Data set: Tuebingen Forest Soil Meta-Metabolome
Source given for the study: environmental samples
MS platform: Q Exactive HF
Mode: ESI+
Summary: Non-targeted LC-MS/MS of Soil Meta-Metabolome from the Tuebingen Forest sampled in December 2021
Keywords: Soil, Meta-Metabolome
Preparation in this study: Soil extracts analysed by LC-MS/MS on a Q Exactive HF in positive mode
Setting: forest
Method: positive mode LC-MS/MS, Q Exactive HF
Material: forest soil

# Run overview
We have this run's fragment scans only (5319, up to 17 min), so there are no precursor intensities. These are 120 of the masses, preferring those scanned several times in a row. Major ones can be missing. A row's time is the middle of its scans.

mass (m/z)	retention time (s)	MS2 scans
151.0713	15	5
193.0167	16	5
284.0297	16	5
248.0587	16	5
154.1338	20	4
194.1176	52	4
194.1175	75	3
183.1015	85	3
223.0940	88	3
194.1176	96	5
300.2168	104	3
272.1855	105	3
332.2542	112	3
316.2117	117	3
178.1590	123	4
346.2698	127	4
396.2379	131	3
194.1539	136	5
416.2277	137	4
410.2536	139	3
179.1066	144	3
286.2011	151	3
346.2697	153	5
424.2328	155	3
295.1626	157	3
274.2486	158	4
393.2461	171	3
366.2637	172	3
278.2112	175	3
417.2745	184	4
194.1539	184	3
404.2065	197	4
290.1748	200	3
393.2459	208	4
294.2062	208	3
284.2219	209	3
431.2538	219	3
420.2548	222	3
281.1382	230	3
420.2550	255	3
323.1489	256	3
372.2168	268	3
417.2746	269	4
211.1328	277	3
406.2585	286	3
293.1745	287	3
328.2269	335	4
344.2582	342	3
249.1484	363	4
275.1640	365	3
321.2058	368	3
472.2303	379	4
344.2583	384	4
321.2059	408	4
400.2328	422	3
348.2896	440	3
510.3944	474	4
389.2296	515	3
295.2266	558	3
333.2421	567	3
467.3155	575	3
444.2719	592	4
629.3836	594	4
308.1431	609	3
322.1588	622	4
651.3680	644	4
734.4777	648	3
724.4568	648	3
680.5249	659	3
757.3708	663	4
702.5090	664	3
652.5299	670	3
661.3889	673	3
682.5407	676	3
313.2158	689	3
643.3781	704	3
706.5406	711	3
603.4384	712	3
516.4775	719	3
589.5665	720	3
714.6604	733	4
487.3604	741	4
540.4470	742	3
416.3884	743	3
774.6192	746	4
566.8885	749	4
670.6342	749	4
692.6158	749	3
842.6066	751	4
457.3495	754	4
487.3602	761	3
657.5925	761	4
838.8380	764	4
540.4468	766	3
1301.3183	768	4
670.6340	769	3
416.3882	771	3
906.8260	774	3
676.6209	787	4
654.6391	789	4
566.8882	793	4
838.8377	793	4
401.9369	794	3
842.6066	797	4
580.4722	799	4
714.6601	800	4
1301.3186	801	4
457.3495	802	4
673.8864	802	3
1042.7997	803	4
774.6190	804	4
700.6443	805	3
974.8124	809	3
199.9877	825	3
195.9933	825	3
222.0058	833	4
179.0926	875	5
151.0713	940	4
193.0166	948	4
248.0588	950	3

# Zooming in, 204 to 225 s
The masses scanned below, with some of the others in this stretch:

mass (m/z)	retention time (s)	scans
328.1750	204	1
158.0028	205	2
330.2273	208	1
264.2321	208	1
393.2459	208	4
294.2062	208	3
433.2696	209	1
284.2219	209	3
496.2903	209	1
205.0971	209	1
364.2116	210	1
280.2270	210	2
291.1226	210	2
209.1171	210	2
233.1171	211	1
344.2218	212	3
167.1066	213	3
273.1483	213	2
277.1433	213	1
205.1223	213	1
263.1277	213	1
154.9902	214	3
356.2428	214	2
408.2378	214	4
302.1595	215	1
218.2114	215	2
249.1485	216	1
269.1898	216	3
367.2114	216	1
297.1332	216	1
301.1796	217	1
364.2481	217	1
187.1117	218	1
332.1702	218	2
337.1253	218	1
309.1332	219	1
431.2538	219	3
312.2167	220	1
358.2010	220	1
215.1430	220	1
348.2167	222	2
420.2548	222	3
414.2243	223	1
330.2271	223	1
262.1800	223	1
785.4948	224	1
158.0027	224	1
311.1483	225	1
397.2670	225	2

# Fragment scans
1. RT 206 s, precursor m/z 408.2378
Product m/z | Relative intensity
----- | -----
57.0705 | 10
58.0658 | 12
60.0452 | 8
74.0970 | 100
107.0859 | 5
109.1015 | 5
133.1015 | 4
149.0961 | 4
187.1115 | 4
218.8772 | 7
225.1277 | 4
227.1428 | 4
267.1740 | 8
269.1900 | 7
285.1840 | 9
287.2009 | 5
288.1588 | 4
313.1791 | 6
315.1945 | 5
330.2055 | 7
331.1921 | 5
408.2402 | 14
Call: The ion is C22H34NO6+.
Annotated peaks: m/z 57.0705 C4H9+; m/z 58.0658 C3H8N+; m/z 60.0452 C2H6NO+; m/z 74.0970 C4H12N+; m/z 107.0859 C8H11+; m/z 109.1015 C8H13+; m/z 187.1115 C13H15O+; m/z 227.1428 C16H19O+ loss of C6H15NO5; m/z 267.1740 C19H23O+; m/z 269.1900 C19H25O+ loss of C3H9NO5; m/z 287.2009 C19H27O2+ loss of C3H7NO4; m/z 408.2402 C22H34NO6+ (precursor)

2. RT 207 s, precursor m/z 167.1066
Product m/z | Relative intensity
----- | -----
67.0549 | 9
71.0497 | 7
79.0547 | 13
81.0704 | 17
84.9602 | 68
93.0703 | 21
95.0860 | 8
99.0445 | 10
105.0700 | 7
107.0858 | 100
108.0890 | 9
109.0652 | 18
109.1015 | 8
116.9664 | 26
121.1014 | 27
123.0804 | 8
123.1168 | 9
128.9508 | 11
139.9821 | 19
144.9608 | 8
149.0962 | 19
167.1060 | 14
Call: Likely formula C10H14O2 ([M+H]+, ion C10H15O2+).
Annotated peaks: m/z 67.0549 C5H7+ loss of C5H8O2; m/z 71.0497 C4H7O+ loss of C6H8O; m/z 79.0547 C6H7+ loss of C4H8O2; m/z 81.0704 C6H9+ loss of C4H6O2; m/z 93.0703 C7H9+ loss of C3H6O2; m/z 95.0860 C7H11+ loss of C3H4O2; m/z 99.0445 C5H7O2+ loss of C5H8; m/z 105.0700 C8H9+ loss of C2H6O2; m/z 107.0858 C8H11+ loss of C2H4O2; m/z 109.0652 C7H9O+ loss of C3H6O; m/z 109.1015 C8H13+ loss of C2H2O2; m/z 123.0804 C8H11O+ loss of C2H4O; m/z 167.1060 C10H15O2+ (precursor)

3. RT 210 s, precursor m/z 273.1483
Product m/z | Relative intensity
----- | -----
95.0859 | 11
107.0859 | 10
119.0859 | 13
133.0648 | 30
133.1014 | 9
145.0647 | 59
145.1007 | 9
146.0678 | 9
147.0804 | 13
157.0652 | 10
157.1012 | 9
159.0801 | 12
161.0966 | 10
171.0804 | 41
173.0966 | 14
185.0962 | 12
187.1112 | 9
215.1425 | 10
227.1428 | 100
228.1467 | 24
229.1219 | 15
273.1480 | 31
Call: The ion is C17H21O3+.
Annotated peaks: m/z 95.0859 C7H11+ loss of C10H10O3; m/z 107.0859 C8H11+ loss of C9H10O3; m/z 119.0859 C9H11+ loss of C8H10O3; m/z 133.0648 C9H9O+ loss of C8H12O2; m/z 145.0647 C10H9O+ loss of C7H12O2; m/z 147.0804 C10H11O+ loss of C7H10O2; m/z 157.0652 C11H9O+ loss of C6H12O2; m/z 157.1012 C12H13+ loss of C5H8O3; m/z 159.0801 C11H11O+ loss of C6H10O2; m/z 161.0966 C11H13O+ loss of C6H8O2; m/z 171.0804 C12H11O+ loss of C5H10O2; m/z 173.0966 C12H13O+ loss of C5H8O2; m/z 185.0962 C13H13O+ loss of C4H8O2; m/z 187.1112 C13H15O+ loss of C4H6O2; m/z 215.1425 C15H19O+ loss of C2H2O2; m/z 227.1428 C16H19O+ loss of CH2O2; m/z 229.1219 C15H17O2+ loss of C2H4O; m/z 273.1480 C17H21O3+ (precursor)

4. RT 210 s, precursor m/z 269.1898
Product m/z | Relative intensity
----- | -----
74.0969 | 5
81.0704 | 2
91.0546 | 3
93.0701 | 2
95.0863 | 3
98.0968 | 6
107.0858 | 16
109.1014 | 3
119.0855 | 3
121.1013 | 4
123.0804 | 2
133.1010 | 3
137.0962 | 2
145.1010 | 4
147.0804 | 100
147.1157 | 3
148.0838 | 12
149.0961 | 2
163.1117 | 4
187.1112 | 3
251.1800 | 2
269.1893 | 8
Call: The ion is C19H25O+. Possibly formed in the source.
Annotated peaks: m/z 107.0858 C8H11+ loss of C11H14O; m/z 147.0804 C10H11O+ loss of C9H14; m/z 269.1893 C19H25O+ (precursor)

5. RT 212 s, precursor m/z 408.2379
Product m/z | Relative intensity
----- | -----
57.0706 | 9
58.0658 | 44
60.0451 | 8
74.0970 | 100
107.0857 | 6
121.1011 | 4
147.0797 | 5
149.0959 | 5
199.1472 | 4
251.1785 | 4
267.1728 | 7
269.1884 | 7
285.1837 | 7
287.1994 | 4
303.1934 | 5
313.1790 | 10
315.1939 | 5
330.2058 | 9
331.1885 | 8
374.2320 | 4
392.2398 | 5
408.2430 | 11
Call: The ion is C22H34NO6+.
Annotated peaks: m/z 57.0706 C4H9+; m/z 58.0658 C3H8N+; m/z 60.0451 C2H6NO+; m/z 74.0970 C4H12N+; m/z 107.0857 C8H11+; m/z 147.0797 C10H11O+; m/z 408.2430 C22H34NO6+ (precursor)

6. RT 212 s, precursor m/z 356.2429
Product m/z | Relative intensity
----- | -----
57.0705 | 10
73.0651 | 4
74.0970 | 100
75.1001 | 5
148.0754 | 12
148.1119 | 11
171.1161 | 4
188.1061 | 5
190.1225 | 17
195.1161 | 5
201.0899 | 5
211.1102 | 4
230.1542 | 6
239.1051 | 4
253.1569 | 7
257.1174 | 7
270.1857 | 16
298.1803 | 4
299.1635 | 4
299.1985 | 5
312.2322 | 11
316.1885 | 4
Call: Tentative composition C19H34NO5+.
Annotated peaks: m/z 57.0705 C4H9+; m/z 73.0651 C4H9O+; m/z 74.0970 C4H12N+; m/z 148.0754 C9H10NO+; m/z 148.1119 C10H14N+; m/z 190.1225 C12H16NO+; m/z 270.1857 C18H24NO+

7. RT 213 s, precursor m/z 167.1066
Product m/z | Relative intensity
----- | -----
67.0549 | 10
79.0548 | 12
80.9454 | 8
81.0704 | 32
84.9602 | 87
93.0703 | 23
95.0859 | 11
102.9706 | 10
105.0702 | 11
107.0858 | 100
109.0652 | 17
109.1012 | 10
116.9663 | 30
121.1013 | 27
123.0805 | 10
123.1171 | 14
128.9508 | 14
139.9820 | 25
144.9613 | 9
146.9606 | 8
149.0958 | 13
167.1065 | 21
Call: Likely formula C10H14O2 ([M+H]+, ion C10H15O2+).
Annotated peaks: m/z 67.0549 C5H7+ loss of C5H8O2; m/z 79.0548 C6H7+ loss of C4H8O2; m/z 81.0704 C6H9+ loss of C4H6O2; m/z 93.0703 C7H9+ loss of C3H6O2; m/z 95.0859 C7H11+ loss of C3H4O2; m/z 105.0702 C8H9+ loss of C2H6O2; m/z 107.0858 C8H11+ loss of C2H4O2; m/z 109.0652 C7H9O+ loss of C3H6O; m/z 109.1012 C8H13+ loss of C2H2O2; m/z 123.0805 C8H11O+ loss of C2H4O; m/z 167.1065 C10H15O2+ (precursor)

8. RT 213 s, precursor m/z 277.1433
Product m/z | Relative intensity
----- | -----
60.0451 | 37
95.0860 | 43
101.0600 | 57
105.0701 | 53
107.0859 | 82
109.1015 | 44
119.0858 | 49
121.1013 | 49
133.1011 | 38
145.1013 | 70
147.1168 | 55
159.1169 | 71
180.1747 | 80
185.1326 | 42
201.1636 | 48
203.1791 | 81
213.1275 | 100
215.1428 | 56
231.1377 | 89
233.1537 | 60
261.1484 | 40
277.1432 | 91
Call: The ion is C16H21O4+.
Annotated peaks: m/z 95.0860 C7H11+ loss of C9H10O4; m/z 101.0600 C5H9O2+ loss of C11H12O2; m/z 105.0701 C8H9+ loss of C8H12O4; m/z 107.0859 C8H11+ loss of C8H10O4; m/z 109.1015 C8H13+ loss of C8H8O4; m/z 119.0858 C9H11+ loss of C7H10O4; m/z 185.1326 C14H17+ loss of C2H4O4; m/z 213.1275 C15H17O+ loss of CH2O2 + H2O; m/z 215.1428 C15H19O+ loss of CH2O3; m/z 231.1377 C15H19O2+ loss of CH2O2; m/z 233.1537 C15H21O2+ loss of CO2; m/z 277.1432 C16H21O4+ (precursor)

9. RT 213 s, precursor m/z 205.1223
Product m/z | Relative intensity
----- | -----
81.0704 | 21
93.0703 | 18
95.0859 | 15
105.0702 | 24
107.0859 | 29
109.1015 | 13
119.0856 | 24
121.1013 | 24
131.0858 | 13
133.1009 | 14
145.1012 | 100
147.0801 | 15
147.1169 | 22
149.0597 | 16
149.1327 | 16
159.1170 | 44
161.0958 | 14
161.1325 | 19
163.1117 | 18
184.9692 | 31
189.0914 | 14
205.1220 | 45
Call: The ion is C13H17O2+.
Annotated peaks: m/z 81.0704 C6H9+ loss of C7H8O2; m/z 93.0703 C7H9+ loss of C6H8O2; m/z 95.0859 C7H11+ loss of C6H6O2; m/z 105.0702 C8H9+ loss of C5H8O2; m/z 107.0859 C8H11+ loss of C5H6O2; m/z 109.1015 C8H13+ loss of C5H4O2; m/z 119.0856 C9H11+ loss of C4H6O2; m/z 147.0801 C10H11O+ loss of C3H6O; m/z 149.0597 C9H9O2+ loss of C4H8; m/z 149.1327 C11H17+ loss of C2O2; m/z 161.0958 C11H13O+ loss of C2H4O; m/z 161.1325 C12H17+ loss of CO2; m/z 163.1117 C11H15O+ loss of C2H2O; m/z 189.0914 C12H13O2+ loss of CH4; m/z 205.1220 C13H17O2+ (precursor)

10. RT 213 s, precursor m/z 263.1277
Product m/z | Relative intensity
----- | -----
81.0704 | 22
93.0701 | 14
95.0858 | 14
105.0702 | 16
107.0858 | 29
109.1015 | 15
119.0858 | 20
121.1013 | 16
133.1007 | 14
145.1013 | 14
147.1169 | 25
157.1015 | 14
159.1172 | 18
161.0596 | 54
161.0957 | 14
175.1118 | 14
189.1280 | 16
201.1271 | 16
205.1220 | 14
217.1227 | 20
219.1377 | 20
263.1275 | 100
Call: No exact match. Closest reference: 7alpha-Hydroxydehydrocostus lactone, C=C1CCC2(O)C(=C)C(=O)OC2C2C(=C)CCC12 ([M+H]+ 247.1329), shifted by +15.9949 (+O). Likely C15H18O4, observed as [M+H]+. The scaffold is a hypothesis.
Annotated peaks: m/z 81.0704 C6H9+ loss of C9H10O4; m/z 93.0701 C7H9+ loss of C8H10O4; m/z 95.0858 C7H11+ loss of C8H8O4; m/z 105.0702 C8H9+ loss of C7H10O4; m/z 107.0858 C8H11+ loss of C7H8O4; m/z 109.1015 C8H13+ loss of C7H6O4; m/z 119.0858 C9H11+ loss of C6H8O4; m/z 157.1015 C12H13+ loss of C3H6O4; m/z 161.0957 C11H13O+ loss of C4H6O3; m/z 175.1118 C12H15O+ loss of C3H4O3; m/z 189.1280 C13H17O+ loss of C2H2O3; m/z 201.1271 C14H17O+ loss of CH2O3; m/z 217.1227 C14H17O2+ loss of CH2O2; m/z 219.1377 C14H19O2+ loss of CO2; m/z 263.1275 C15H19O4+ (precursor)

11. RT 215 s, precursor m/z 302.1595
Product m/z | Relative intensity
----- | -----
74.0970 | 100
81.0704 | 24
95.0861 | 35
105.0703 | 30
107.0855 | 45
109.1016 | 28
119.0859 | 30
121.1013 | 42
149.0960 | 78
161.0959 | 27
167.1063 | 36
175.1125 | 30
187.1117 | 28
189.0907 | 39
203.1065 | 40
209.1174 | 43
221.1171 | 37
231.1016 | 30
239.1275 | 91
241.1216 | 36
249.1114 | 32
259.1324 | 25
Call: Tentative composition C14H24NO6+.
Annotated peaks: m/z 74.0970 C4H12N+; m/z 81.0704 C6H9+; m/z 95.0861 C7H11+; m/z 105.0703 C8H9+ loss of C6H15NO6; m/z 107.0855 C8H11+ loss of C6H13NO6; m/z 109.1016 C8H13+ loss of C6H11NO6; m/z 119.0859 C9H11+ loss of C5H13NO6; m/z 161.0959 C11H13O+; m/z 167.1063 C10H15O2+ loss of C4H9NO4; m/z 175.1125 C12H15O+; m/z 187.1117 C13H15O+; m/z 189.0907 C12H13O2+; m/z 203.1065 C13H15O2+; m/z 209.1174 C12H17O3+ loss of C2H7NO3; m/z 221.1171 C13H17O3+; m/z 231.1016 C14H15O3+; m/z 239.1275 C13H19O4+ loss of CH5NO2

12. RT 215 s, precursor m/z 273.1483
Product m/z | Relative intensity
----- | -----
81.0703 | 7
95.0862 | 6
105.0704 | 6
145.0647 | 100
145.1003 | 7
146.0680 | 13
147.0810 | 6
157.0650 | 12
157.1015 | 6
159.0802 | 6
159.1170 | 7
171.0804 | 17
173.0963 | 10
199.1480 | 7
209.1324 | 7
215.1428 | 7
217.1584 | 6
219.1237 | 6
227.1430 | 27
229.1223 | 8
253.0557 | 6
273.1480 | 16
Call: The ion is C17H21O3+.
Annotated peaks: m/z 81.0703 C6H9+ loss of C11H12O3; m/z 95.0862 C7H11+ loss of C10H10O3; m/z 105.0704 C8H9+ loss of C9H12O3; m/z 145.0647 C10H9O+ loss of C7H12O2; m/z 147.0810 C10H11O+ loss of C7H10O2; m/z 157.0650 C11H9O+ loss of C6H12O2; m/z 157.1015 C12H13+ loss of C5H8O3; m/z 159.0802 C11H11O+ loss of C6H10O2; m/z 171.0804 C12H11O+ loss of C5H10O2; m/z 173.0963 C12H13O+ loss of C5H8O2; m/z 199.1480 C15H19+ loss of C2H2O3; m/z 209.1324 C16H17+ loss of CH2O2 + H2O; m/z 215.1428 C15H19O+ loss of C2H2O2; m/z 217.1584 C15H21O+ loss of C2O2; m/z 227.1430 C16H19O+ loss of CH2O2; m/z 229.1223 C15H17O2+ loss of C2H4O; m/z 273.1480 C17H21O3+ (precursor)

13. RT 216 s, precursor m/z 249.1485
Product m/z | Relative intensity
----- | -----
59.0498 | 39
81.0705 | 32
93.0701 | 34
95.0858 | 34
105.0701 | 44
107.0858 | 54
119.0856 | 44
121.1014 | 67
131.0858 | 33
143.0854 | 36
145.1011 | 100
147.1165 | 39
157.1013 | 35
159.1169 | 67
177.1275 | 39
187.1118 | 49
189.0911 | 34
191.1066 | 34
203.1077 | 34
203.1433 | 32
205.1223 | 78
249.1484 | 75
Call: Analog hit: Walleminone | C=C1CC(O)C(O)C(C)C(=O)CC2C1CC2(C)C | [M+H-H2O]+ | delta +13.9793 | +O -H2. That gives C15H21O3+. The link is tentative.
Annotated peaks: m/z 81.0705 C6H9+ loss of C9H12O3; m/z 93.0701 C7H9+ loss of C8H12O3; m/z 95.0858 C7H11+ loss of C8H10O3; m/z 105.0701 C8H9+ loss of C7H12O3; m/z 107.0858 C8H11+ loss of C7H10O3; m/z 119.0856 C9H11+ loss of C6H10O3; m/z 143.0854 C11H11+ loss of C4H10O3; m/z 157.1013 C12H13+ loss of C3H8O3; m/z 177.1275 C12H17O+ loss of C3H4O2; m/z 187.1118 C13H15O+ loss of C2H6O2; m/z 189.0911 C12H13O2+ loss of C3H8O; m/z 191.1066 C12H15O2+ loss of C3H6O; m/z 203.1433 C14H19O+ loss of CH2O2; m/z 205.1223 C13H17O2+ loss of C2H4O; m/z 249.1484 C15H21O3+ (precursor)

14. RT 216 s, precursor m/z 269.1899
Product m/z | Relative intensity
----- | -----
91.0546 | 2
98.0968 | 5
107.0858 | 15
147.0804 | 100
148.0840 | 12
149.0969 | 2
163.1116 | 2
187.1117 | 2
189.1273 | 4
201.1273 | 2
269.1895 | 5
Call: The ion is C19H25O+.
Annotated peaks: m/z 107.0858 C8H11+ loss of C11H14O; m/z 147.0804 C10H11O+ loss of C9H14; m/z 189.1273 C13H17O+ loss of C6H8; m/z 269.1895 C19H25O+ (precursor)

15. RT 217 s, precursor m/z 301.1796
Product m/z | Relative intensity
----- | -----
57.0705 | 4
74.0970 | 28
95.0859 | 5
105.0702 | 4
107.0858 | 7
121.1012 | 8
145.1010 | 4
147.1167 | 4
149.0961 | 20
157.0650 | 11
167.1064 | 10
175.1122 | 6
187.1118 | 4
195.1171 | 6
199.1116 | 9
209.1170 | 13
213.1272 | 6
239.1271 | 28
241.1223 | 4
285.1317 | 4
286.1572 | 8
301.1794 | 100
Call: The ion is C19H25O3+. This scan alone may not settle the call.
Annotated peaks: m/z 57.0705 C4H9+; m/z 95.0859 C7H11+; m/z 105.0702 C8H9+ loss of C11H16O3; m/z 107.0858 C8H11+ loss of C11H14O3; m/z 157.0650 C11H9O+ loss of C8H16O2; m/z 167.1064 C10H15O2+ loss of C9H10O; m/z 175.1122 C12H15O+ loss of C7H10O2; m/z 187.1118 C13H15O+ loss of C6H10O2; m/z 195.1171 C15H15+ loss of C4H10O3; m/z 199.1116 C14H15O+ loss of C5H10O2; m/z 209.1170 C12H17O3+ loss of C7H8; m/z 213.1272 C15H17O+ loss of C4H8O2; m/z 241.1223 C16H17O2+ loss of C3H8O; m/z 286.1572 C18H22O3+•; m/z 301.1794 C19H25O3+ (precursor)

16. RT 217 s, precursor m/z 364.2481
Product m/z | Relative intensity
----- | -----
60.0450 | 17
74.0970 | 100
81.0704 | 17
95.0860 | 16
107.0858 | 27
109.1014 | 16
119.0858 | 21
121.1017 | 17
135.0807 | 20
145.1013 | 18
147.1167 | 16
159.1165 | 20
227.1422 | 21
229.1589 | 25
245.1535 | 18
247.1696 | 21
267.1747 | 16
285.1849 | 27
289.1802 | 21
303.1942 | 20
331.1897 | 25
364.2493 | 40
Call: The ion is C21H34NO4+.
Annotated peaks: m/z 81.0704 C6H9+; m/z 95.0860 C7H11+; m/z 107.0858 C8H11+; m/z 109.1014 C8H13+; m/z 119.0858 C9H11+; m/z 135.0807 C9H11O+; m/z 229.1589 C16H21O+ loss of C5H13NO3; m/z 245.1535 C16H21O2+ loss of C5H13NO2; m/z 247.1696 C16H23O2+ loss of C5H11NO2; m/z 267.1747 C19H23O+; m/z 285.1849 C19H25O2+; m/z 289.1802 C18H25O3+ loss of C3H9NO; m/z 364.2493 C21H34NO4+ (precursor)

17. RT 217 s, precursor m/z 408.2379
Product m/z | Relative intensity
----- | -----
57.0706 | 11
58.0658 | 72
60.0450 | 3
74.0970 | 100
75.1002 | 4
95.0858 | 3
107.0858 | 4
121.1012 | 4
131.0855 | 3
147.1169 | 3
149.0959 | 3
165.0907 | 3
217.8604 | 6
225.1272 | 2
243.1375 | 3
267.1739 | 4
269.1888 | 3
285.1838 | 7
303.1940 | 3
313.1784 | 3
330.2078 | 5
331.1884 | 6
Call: The ion is C22H34NO6+.
Annotated peaks: m/z 57.0706 C4H9+; m/z 58.0658 C3H8N+; m/z 74.0970 C4H12N+; m/z 107.0858 C8H11+; m/z 267.1739 C19H23O+; m/z 330.2078 C20H28NO3+ loss of C2H6O3

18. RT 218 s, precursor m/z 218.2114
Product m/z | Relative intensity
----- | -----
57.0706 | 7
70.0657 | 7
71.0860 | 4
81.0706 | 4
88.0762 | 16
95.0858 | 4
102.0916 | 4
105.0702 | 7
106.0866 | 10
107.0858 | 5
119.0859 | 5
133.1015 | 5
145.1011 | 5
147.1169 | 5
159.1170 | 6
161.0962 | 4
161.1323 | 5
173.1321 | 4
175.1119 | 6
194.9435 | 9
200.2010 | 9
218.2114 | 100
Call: The ion is C12H28NO2+.

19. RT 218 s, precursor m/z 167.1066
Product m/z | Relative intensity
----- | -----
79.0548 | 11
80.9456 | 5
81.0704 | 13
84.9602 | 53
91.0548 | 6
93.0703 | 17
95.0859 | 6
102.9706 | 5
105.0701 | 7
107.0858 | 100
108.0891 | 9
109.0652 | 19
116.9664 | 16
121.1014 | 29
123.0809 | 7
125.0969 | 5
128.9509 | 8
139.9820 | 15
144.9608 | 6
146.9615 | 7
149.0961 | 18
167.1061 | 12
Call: Likely formula C10H14O2 ([M+H]+, ion C10H15O2+).
Annotated peaks: m/z 79.0548 C6H7+ loss of C4H8O2; m/z 81.0704 C6H9+ loss of C4H6O2; m/z 91.0548 C7H7+ loss of C3H8O2; m/z 93.0703 C7H9+ loss of C3H6O2; m/z 95.0859 C7H11+ loss of C3H4O2; m/z 105.0701 C8H9+ loss of C2H6O2; m/z 107.0858 C8H11+ loss of C2H4O2; m/z 109.0652 C7H9O+ loss of C3H6O; m/z 123.0809 C8H11O+ loss of C2H4O; m/z 125.0969 C8H13O+ loss of C2H2O; m/z 167.1061 C10H15O2+ (precursor)

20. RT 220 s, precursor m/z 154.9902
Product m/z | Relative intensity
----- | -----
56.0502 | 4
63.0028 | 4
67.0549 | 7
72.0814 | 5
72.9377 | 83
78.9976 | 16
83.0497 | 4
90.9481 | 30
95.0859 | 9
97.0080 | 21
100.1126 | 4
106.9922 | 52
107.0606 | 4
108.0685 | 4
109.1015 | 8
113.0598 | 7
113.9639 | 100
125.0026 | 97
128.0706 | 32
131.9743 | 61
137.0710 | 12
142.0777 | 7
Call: Likely iron adduct ion: FeC4H7N2O+.

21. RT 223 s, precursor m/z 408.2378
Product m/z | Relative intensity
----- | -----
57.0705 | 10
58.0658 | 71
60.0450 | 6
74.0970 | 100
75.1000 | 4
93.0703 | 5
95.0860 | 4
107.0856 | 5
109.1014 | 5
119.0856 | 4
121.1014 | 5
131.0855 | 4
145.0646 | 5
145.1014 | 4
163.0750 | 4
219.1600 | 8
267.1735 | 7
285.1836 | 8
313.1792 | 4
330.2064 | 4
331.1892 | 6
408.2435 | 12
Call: The ion is C22H34NO6+.
Annotated peaks: m/z 57.0705 C4H9+; m/z 58.0658 C3H8N+; m/z 60.0450 C2H6NO+; m/z 74.0970 C4H12N+; m/z 93.0703 C7H9+; m/z 95.0860 C7H11+; m/z 107.0856 C8H11+; m/z 109.1014 C8H13+; m/z 145.0646 C10H9O+; m/z 163.0750 C10H11O2+; m/z 219.1600 C11H23O4+ loss of C11H11NO2; m/z 408.2435 C22H34NO6+ (precursor)

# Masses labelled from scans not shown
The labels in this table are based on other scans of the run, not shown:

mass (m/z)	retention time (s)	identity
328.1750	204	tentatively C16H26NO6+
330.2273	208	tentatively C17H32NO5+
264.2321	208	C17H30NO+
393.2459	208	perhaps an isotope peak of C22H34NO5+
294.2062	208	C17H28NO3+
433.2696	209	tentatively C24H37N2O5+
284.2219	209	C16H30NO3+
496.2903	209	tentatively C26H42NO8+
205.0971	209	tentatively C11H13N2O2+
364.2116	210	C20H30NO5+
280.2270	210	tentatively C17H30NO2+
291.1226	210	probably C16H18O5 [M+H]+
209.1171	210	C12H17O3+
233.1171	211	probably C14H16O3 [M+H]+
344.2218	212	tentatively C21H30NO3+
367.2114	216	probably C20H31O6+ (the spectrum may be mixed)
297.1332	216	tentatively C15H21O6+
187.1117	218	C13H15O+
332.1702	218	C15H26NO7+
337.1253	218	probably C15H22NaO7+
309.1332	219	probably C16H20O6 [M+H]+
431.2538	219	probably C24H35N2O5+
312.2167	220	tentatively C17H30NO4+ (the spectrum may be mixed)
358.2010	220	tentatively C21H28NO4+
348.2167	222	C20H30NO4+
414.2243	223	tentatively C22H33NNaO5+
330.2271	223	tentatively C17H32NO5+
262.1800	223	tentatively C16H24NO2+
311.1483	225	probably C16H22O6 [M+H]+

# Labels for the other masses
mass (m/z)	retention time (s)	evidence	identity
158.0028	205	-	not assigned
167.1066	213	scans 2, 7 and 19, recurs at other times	probably C10H14O2 [M+H]+ (perhaps background, or a peak's tail)
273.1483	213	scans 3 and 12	C17H21O3+
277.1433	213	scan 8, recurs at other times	C16H21O4+ (perhaps background, or a peak's tail)
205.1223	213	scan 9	C13H17O2+
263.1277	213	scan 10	probably C15H18O4 [M+H]+
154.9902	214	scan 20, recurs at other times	probably an iron adduct ion (perhaps background, or a peak's tail)
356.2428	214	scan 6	tentatively C19H34NO5+
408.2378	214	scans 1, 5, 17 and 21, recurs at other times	C22H34NO6+ (perhaps background, or a peak's tail)
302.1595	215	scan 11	tentatively C14H24NO6+
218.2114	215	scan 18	probably C12H28NO2+
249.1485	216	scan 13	C15H21O3+
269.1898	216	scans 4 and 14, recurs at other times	C19H25O+ (perhaps background, or a peak's tail)
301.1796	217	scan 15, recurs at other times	probably C19H25O3+ (perhaps background, or a peak's tail)
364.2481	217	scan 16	C21H34NO4+
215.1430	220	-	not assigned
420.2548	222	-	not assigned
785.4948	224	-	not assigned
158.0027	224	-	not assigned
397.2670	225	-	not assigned